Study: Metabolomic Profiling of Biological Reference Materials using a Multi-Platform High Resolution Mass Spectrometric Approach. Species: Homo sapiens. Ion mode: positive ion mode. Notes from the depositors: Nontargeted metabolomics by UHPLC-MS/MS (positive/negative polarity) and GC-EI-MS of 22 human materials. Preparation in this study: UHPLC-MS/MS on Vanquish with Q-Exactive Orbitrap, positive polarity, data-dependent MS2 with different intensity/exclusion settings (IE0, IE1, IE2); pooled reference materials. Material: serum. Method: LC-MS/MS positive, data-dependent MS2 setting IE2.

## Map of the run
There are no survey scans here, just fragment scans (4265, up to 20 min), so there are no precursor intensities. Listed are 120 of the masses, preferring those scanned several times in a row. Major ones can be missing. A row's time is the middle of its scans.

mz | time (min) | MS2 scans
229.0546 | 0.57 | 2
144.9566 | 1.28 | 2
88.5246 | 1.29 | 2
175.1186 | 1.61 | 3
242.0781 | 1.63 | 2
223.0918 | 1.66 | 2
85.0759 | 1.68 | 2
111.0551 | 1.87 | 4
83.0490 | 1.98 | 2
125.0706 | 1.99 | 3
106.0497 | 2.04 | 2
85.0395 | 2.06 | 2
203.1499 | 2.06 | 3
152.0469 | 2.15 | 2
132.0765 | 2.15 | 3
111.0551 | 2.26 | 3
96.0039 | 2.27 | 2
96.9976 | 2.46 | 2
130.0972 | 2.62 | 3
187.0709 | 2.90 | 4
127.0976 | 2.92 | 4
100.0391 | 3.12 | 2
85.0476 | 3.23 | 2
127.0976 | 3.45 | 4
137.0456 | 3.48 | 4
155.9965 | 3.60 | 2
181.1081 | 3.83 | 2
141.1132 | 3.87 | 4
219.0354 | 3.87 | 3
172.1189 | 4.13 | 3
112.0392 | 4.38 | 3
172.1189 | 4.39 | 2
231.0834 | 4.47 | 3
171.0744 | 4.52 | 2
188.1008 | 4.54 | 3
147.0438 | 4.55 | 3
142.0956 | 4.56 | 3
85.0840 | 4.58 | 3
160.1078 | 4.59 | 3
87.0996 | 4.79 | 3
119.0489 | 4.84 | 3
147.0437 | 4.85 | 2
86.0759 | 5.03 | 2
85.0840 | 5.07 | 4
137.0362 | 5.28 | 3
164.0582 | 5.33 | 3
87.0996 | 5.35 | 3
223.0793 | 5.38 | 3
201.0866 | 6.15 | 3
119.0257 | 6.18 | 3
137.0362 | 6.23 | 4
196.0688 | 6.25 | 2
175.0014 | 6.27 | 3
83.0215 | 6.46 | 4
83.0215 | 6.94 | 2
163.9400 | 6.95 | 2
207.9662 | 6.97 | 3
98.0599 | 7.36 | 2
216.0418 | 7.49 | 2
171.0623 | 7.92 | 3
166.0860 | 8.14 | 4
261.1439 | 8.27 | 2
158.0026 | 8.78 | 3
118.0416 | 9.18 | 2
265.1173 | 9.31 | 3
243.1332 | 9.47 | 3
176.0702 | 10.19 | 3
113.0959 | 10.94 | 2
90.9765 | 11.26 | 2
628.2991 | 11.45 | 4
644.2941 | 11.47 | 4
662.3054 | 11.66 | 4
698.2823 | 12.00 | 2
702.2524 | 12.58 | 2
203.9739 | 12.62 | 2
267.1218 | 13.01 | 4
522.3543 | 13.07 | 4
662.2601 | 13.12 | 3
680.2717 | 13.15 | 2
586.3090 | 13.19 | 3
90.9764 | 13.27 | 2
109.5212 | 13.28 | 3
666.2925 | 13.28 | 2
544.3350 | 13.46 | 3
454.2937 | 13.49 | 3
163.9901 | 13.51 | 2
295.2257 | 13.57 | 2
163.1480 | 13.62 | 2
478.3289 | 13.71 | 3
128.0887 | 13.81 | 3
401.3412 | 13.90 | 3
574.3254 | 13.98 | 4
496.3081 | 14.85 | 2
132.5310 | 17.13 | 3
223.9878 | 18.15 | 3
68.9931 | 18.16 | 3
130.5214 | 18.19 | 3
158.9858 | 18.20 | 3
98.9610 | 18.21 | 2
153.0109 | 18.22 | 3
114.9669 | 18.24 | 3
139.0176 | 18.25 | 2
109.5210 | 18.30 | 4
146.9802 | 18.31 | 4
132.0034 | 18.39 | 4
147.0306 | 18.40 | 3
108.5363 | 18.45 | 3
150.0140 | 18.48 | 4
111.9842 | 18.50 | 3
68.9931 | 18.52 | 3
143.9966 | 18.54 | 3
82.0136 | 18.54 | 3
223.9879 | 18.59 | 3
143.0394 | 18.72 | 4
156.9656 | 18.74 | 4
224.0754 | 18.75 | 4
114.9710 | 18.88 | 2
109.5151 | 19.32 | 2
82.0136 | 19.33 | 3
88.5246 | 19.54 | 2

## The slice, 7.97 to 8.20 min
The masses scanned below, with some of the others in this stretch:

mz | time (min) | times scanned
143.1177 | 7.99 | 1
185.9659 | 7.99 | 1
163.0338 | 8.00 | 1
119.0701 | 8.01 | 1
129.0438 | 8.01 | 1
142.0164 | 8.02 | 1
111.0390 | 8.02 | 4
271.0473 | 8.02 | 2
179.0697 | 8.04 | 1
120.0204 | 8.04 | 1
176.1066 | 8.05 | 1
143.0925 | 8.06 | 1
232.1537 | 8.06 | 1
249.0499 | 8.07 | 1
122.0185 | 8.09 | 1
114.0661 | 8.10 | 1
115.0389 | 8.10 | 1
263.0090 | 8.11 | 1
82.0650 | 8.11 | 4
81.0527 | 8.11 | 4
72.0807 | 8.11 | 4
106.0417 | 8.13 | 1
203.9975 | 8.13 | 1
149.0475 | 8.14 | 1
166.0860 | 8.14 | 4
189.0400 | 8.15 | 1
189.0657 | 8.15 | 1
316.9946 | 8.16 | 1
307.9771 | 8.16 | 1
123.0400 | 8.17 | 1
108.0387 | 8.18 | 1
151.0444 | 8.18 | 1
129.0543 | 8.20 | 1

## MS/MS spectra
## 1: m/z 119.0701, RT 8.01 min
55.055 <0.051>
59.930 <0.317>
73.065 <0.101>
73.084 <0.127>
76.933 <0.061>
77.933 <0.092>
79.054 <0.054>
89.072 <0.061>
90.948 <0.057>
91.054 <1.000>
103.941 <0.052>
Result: Ion formula probably C5H11O3+. This ion alone may not settle the call. Some main peaks are unassigned, so the spectrum may be mixed.

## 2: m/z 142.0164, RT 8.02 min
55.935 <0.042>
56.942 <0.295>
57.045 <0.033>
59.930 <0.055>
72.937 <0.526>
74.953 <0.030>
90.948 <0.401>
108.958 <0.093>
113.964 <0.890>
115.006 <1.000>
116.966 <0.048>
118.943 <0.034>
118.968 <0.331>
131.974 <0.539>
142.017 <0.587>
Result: Ion formula probably C5H5ClN3+. Some main peaks are unassigned, so the spectrum may be mixed.

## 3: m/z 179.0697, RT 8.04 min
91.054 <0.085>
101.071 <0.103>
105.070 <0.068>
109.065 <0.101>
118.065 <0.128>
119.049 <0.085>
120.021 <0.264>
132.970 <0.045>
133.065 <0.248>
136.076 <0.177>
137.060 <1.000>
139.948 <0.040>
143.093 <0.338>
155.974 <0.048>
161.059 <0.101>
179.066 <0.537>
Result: Precursor loses H2O to 161.059, HCl to 143.093, C2H2O to 137.060, CH2O2 to 133.065. By mass alone: 143.093 C5H11N4O+, 118.065 C8H8N+, 109.065 C7H9O+, 105.070 C8H9+, 101.071 C4H9N2O+, 91.054 C7H7+.

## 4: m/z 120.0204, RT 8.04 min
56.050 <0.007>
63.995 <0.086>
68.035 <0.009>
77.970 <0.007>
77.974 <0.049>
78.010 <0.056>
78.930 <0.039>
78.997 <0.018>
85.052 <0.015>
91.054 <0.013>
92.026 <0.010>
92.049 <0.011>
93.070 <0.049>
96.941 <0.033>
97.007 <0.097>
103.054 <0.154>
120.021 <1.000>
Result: Precursor loses C2H2O to 78.010, C3H6 to 77.974.

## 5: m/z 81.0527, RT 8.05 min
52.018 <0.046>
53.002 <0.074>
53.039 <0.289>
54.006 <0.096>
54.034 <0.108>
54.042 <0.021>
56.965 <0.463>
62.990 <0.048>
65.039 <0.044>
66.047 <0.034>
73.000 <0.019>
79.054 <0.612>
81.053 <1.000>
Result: Not annotated.

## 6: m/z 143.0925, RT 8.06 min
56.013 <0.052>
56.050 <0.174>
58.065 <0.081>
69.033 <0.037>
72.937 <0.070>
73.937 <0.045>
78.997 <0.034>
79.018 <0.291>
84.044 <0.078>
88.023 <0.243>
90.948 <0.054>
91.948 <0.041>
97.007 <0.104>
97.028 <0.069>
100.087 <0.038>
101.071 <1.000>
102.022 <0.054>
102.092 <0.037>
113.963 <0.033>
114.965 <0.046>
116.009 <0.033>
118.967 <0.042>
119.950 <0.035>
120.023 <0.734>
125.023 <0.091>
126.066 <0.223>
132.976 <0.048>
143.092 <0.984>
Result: Ion formula probably C5H11N4O+.
Peak formulas, by exact mass: m/z 56.013 C2H2NO+; m/z 56.050 C3H6N+; m/z 58.065 C3H8N+; m/z 84.044 C4H6NO+; m/z 101.071 C4H9N2O+; m/z 126.066 C5H8N3O+; m/z 143.092 precursor

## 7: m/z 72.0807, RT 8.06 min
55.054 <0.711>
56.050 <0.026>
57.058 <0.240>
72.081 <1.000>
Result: Ion C4H10N+, likely [M+H]+ of C4H9N; structure open.
Peak formulas, by exact mass: m/z 55.054 C4H7+; m/z 72.081 precursor
Candidates, with the chance of each: Pyrrolidine, C1CCNC1 as [M+H]+ (0.38); 1-amino-2-methylpropan-2-ol, CC(C)(O)CN as [M+H-H2O]+ (0.05); none of these (0.57)

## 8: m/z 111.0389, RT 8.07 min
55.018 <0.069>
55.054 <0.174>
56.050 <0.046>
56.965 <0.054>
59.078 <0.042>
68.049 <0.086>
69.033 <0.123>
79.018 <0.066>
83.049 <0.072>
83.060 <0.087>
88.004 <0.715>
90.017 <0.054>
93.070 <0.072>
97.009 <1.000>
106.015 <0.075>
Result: Unknown.

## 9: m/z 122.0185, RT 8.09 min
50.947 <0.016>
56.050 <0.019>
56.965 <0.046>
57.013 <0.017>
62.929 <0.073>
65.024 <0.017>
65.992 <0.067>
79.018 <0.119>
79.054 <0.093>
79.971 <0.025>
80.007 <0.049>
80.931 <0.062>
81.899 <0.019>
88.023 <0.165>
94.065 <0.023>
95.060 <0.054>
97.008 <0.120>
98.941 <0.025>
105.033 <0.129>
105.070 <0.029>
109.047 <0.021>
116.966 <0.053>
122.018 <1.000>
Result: Precursor loses C2H2O to 80.007, C3H6 to 79.971.

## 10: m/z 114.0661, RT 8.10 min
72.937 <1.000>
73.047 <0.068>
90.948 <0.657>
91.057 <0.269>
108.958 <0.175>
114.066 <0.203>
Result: Ion formula probably C4H8N3O+. This spectrum alone may not be enough to confirm it. Some main peaks are unassigned, so the spectrum may be mixed.

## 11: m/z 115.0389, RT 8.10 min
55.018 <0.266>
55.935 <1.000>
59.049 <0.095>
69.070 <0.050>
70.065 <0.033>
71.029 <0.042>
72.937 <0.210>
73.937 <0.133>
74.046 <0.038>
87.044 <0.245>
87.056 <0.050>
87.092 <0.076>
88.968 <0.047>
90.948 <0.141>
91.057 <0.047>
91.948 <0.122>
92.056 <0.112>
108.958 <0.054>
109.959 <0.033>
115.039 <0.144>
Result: Composition C5H7O3+; not identified further. This scan alone may not settle the call. Some main peaks are unassigned, so the spectrum may be mixed.

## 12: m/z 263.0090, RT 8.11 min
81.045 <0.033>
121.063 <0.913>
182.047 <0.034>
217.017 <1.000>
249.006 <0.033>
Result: Candidate ion formulas, none certain: C8H9Cl2N4O2+, score 0.74. The first would be C8H8Cl2N4O2 as [M+H]+.

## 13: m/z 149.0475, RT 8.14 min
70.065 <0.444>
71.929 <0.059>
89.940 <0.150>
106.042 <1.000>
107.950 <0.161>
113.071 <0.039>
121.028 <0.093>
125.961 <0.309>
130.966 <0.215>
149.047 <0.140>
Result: Precursor loses HNCO to 106.042. By mass alone: 70.065 C4H8N+.

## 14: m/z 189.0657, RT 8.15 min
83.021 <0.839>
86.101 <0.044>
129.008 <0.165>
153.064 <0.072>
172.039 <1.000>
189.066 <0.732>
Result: Ion formula probably C10H9N2O2+.

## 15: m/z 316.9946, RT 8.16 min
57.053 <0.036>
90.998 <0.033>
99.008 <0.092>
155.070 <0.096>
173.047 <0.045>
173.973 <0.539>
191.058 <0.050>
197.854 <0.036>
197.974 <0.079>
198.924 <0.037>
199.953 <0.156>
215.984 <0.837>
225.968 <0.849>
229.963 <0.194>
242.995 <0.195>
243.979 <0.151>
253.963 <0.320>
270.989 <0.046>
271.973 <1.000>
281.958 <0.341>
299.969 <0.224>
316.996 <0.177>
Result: Likely inorganic or metal-containing ion.

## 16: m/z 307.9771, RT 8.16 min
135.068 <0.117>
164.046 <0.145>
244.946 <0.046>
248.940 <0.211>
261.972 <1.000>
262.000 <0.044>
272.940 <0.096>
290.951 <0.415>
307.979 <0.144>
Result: Likely metal adduct ion.

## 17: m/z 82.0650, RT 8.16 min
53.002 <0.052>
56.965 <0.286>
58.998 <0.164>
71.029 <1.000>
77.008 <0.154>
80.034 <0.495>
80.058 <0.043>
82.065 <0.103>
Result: Composition C5H8N+; not identified further. This ion alone may not settle the call. Some main peaks are unassigned, so the spectrum may be mixed.

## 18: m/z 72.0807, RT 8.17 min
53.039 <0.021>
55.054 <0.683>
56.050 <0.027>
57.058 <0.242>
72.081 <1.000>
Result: Ion C4H10N+, likely [M+H]+ of C4H9N; structure open.
Peak formulas, by exact mass: m/z 55.054 C4H7+; m/z 72.081 precursor
Candidates, with the chance of each: Pyrrolidine, C1CCNC1 as [M+H]+ (0.38); 1-amino-2-methylpropan-2-ol, CC(C)(O)CN as [M+H-H2O]+ (0.05); none of these (0.57)

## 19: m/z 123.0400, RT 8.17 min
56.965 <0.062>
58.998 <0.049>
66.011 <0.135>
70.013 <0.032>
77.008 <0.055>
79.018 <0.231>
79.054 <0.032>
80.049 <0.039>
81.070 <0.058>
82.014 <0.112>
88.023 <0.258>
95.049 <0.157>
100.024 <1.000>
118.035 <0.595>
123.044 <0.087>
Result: Reads as magnesium adduct ion (MgC4H7N2O+).

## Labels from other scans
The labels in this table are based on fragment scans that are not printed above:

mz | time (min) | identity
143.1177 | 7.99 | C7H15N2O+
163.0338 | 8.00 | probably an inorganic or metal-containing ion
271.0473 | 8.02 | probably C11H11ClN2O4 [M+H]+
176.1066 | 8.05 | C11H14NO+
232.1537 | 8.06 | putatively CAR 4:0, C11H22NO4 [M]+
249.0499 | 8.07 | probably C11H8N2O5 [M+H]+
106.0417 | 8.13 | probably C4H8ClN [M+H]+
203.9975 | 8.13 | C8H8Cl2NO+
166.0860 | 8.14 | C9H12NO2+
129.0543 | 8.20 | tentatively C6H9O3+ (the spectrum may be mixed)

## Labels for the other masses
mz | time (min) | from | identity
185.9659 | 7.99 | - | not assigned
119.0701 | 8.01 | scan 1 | tentatively C5H11O3+ (the spectrum may be mixed)
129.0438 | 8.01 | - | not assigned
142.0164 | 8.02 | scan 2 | tentatively C5H5ClN3+ (the spectrum may be mixed)
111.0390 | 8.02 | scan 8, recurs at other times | not assigned (perhaps background, or a peak's tail)
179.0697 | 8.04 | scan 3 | not assigned
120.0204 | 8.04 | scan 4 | not assigned
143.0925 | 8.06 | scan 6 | tentatively C5H11N4O+
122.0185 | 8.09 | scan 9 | not assigned
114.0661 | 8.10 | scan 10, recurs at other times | tentatively C4H8N3O+ (the spectrum may be mixed) (perhaps background, or a peak's tail)
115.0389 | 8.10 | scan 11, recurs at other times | probably C5H7O3+ (the spectrum may be mixed) (perhaps background, or a peak's tail)
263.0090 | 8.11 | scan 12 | not assigned
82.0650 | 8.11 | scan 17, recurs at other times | probably C5H8N+ (the spectrum may be mixed) (perhaps background, or a peak's tail)
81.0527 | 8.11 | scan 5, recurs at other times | not assigned (perhaps background, or a peak's tail)
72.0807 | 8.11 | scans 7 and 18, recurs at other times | probably C4H9N [M+H]+ (perhaps background, or a peak's tail)
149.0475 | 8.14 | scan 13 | not assigned
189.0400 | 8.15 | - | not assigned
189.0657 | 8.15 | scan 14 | tentatively C10H9N2O2+
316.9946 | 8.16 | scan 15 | probably an inorganic or metal-containing ion
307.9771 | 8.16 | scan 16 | probably a metal adduct ion
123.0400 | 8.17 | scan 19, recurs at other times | probably a magnesium adduct ion (perhaps background, or a peak's tail)
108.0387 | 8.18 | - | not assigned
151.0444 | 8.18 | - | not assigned